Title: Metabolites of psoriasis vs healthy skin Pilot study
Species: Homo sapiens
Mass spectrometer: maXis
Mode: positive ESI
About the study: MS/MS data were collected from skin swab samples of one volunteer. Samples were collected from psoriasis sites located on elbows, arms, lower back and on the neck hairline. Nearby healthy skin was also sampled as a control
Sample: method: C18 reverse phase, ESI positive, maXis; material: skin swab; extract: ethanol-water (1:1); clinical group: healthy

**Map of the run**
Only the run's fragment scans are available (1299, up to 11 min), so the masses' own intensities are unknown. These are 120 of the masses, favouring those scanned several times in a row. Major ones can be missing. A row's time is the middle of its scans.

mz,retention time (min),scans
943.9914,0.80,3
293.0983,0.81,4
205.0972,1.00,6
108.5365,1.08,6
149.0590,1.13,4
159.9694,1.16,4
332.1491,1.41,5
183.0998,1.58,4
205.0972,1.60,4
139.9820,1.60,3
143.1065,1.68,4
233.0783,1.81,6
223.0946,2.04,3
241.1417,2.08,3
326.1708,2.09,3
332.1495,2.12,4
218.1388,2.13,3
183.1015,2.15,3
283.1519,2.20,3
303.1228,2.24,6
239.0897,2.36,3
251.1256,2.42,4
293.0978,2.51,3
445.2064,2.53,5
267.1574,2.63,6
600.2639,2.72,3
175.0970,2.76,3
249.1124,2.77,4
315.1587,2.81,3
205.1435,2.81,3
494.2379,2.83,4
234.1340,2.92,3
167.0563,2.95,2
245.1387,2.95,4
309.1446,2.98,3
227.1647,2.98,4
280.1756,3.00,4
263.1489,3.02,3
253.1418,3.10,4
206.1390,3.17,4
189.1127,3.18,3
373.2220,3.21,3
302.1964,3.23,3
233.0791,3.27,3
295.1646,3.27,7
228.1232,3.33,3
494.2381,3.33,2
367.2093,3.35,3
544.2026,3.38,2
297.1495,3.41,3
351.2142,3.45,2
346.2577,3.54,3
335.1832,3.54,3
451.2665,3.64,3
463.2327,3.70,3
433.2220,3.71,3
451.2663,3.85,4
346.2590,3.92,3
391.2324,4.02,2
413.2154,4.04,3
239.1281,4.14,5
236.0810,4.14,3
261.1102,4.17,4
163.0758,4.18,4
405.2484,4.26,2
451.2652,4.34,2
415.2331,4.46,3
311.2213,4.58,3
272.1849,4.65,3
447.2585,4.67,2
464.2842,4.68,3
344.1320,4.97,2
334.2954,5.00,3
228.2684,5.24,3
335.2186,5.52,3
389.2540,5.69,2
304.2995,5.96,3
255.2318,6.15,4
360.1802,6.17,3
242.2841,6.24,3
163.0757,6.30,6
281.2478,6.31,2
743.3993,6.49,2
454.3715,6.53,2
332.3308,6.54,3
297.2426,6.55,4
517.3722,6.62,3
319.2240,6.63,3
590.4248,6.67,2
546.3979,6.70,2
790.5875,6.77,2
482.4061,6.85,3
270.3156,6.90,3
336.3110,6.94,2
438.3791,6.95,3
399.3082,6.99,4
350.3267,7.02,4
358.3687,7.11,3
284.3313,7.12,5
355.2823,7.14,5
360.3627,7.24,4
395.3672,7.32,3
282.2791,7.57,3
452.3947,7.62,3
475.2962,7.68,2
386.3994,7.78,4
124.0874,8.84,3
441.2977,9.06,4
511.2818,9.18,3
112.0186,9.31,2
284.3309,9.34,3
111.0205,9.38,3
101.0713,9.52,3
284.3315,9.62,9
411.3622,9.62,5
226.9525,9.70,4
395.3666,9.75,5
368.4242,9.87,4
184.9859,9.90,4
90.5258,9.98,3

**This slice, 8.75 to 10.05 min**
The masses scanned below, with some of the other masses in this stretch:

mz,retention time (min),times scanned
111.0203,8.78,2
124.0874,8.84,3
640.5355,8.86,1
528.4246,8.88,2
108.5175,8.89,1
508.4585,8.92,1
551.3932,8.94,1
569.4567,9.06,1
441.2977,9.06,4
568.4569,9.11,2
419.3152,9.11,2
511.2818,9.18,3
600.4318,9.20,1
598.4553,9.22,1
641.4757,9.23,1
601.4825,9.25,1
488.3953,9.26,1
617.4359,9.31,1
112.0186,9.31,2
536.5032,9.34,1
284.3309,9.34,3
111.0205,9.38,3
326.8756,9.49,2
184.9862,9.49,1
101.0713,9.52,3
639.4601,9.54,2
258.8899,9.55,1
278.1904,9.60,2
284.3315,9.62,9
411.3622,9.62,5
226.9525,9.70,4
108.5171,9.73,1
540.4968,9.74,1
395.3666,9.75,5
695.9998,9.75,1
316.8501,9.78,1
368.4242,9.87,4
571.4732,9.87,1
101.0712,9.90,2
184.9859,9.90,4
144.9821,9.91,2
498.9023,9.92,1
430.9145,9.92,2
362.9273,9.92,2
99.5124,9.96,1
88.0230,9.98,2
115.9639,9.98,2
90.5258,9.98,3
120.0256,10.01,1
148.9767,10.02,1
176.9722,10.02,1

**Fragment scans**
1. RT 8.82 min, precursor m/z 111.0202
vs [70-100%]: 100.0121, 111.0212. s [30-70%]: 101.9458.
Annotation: Tentative composition C2H8O3P+. This scan alone may not settle the call.

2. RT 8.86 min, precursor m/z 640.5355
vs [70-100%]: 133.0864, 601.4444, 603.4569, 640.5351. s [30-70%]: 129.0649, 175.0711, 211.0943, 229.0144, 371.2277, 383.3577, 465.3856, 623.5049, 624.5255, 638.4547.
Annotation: Tentative composition C34H74NO9+. This scan alone may not settle the call.

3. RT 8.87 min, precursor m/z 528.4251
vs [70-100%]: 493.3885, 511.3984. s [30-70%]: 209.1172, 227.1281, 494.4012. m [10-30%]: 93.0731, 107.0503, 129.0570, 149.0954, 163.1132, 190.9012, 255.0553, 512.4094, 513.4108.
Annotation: Losses from the precursor: NH3 to 511.3984, H2O + NH3 to 493.3885. Tentative formulas, best first: C30H58NO6+, score 0.48.

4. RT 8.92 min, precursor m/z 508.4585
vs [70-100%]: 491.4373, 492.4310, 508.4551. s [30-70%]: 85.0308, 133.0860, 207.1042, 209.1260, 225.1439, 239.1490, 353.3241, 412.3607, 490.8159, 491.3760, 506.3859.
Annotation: By mass alone: 133.0860 C6H13O3+.

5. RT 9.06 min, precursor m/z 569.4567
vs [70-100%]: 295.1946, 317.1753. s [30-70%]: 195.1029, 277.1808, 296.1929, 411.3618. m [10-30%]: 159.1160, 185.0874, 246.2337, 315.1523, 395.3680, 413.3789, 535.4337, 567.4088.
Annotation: Tentative composition C37H61O4+. Some main peaks are unassigned, so the spectrum may be mixed.

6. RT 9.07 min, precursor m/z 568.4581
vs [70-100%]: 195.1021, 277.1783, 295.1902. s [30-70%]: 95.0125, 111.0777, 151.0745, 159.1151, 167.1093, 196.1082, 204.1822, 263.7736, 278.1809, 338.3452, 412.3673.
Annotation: Tentative composition C33H62NO6+. Some main peaks are unassigned, so the spectrum may be mixed.

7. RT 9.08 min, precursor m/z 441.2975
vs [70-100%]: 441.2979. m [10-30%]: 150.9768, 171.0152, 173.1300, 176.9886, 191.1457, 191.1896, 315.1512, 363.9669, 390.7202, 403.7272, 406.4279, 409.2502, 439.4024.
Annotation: Tentative composition C26H42NaO4+. This ion alone may not settle the call. Some main peaks are unassigned, so the spectrum may be mixed.

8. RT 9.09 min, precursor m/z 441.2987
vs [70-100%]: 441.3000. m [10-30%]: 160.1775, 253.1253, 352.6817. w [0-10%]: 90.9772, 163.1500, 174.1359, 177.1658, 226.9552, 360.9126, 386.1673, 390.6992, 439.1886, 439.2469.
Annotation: Tentative composition C26H42NaO4+. This ion alone may not settle the call.

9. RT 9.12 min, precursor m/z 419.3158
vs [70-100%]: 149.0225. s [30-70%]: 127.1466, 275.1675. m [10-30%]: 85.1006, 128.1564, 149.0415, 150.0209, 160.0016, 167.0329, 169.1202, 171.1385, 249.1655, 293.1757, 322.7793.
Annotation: C26H43O4+; most likely C26H42O4 as [M+H]+. No structure assigned. Some main peaks are unassigned, so the spectrum may be mixed.

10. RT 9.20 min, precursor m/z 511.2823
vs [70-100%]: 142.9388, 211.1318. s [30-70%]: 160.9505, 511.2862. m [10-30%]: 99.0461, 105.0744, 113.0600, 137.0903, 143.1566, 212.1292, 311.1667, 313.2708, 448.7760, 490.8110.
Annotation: By mass alone: 113.0600 C6H9O2+.

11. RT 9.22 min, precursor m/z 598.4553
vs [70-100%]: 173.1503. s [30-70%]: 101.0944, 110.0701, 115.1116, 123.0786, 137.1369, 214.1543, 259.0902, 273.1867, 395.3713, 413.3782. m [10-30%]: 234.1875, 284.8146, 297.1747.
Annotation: By mass alone: 115.1116 C7H15O+.

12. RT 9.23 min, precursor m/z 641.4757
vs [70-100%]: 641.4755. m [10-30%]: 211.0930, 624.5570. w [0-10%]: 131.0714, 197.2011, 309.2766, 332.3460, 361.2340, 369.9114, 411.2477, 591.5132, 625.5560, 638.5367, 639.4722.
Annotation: Tentative composition C38H66NaO6+. This ion alone may not settle the call.

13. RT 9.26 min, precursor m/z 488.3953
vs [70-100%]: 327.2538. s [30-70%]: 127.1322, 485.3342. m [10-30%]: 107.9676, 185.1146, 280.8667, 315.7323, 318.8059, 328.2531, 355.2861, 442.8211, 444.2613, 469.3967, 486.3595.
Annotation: Tentative composition C27H54NO6+. Some main peaks are unassigned, so the spectrum may be mixed.

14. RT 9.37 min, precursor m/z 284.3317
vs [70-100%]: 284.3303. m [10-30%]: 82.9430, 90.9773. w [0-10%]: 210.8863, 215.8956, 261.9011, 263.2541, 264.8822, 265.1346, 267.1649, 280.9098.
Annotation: Tentative composition C19H42N+.

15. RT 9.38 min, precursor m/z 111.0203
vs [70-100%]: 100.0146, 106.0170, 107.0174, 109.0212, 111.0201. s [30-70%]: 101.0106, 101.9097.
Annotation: Tentative composition C2H8O3P+. This scan alone may not settle the call. Some main peaks are unassigned, so the spectrum may be mixed.

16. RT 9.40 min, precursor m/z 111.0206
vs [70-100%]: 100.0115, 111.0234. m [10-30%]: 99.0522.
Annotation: Tentative composition C2H8O3P+. This scan alone may not settle the call.

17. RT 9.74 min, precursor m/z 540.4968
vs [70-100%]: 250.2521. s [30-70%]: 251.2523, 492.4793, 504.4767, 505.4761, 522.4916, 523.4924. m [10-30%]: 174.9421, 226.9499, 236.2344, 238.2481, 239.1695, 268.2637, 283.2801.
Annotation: Tentative composition C33H66NO4+. This scan alone may not settle the call. Some main peaks are unassigned, so the spectrum may be mixed.

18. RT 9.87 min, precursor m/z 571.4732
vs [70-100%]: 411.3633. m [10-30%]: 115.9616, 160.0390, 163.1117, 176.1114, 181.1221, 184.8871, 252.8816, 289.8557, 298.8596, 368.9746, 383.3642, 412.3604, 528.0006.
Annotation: Tentative composition C37H63O4+. Some main peaks are unassigned, so the spectrum may be mixed.

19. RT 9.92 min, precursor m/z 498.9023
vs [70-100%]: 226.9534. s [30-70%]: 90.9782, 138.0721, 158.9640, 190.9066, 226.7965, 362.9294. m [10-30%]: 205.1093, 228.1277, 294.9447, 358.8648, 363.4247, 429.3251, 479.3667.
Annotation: Reads as salt cluster ion. Estimated probability 0.65.

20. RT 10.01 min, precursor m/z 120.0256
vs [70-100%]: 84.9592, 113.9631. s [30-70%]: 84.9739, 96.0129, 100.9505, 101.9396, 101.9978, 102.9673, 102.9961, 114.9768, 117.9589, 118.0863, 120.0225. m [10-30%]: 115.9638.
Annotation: Reads as inorganic or metal-containing ion. Estimated probability 0.65.

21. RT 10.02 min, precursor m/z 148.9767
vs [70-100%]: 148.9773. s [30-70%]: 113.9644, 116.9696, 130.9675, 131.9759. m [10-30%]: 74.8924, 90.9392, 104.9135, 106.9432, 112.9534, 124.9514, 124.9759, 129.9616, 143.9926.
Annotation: Reads as inorganic or metal-containing ion. Estimated probability 0.65.

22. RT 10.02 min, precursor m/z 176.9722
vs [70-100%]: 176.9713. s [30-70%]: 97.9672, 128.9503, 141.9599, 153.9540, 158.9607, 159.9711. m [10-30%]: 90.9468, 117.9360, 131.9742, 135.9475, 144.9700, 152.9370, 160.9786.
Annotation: Reads as inorganic or metal-containing ion. Estimated probability 0.65.

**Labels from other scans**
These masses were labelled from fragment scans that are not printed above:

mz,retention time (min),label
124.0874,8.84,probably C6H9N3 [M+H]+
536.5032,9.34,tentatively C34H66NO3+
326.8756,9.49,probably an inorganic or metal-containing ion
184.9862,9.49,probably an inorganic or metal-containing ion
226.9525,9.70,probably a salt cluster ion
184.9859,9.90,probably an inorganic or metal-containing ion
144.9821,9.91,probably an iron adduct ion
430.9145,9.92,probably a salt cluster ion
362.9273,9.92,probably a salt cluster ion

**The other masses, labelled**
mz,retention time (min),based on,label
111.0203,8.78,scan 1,tentatively C2H8O3P+
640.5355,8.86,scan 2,tentatively C34H74NO9+
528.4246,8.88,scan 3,unassigned
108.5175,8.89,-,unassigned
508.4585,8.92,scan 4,unassigned
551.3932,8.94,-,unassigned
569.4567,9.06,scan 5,tentatively C37H61O4+ (the spectrum may be mixed)
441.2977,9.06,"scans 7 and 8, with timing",probably [M+Na]+ of the molecule that gives 419.3152 (C26H42O4)
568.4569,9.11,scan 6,tentatively C33H62NO6+ (the spectrum may be mixed)
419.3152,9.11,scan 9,probably C26H42O4 [M+H]+ (the spectrum may be mixed)
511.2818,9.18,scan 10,unassigned
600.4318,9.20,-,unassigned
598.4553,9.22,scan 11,unassigned
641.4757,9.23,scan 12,tentatively C38H66NaO6+
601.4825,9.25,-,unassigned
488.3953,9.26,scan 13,tentatively C27H54NO6+ (the spectrum may be mixed)
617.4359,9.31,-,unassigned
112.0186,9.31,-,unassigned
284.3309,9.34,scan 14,tentatively C19H42N+
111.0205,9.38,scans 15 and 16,tentatively C2H8O3P+ (the spectrum may be mixed)
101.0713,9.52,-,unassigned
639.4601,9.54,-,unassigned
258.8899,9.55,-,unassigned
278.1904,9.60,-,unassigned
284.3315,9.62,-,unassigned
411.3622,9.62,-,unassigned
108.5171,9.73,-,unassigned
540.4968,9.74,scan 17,tentatively C33H66NO4+ (the spectrum may be mixed)
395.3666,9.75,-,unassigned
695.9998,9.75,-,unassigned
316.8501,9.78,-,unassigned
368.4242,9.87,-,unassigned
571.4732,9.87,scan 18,tentatively C37H63O4+ (the spectrum may be mixed)
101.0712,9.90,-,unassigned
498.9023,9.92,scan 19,probably a salt cluster ion
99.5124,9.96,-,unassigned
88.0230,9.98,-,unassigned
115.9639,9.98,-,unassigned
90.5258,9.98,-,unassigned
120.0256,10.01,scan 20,probably an inorganic or metal-containing ion
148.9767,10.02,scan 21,probably an inorganic or metal-containing ion
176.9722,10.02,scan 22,probably an inorganic or metal-containing ion

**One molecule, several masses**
- At 9.11 min, 2 masses probably come from one molecule, C26H42O4: 419.3152 [M+H]+ and 441.2977 [M+Na]+.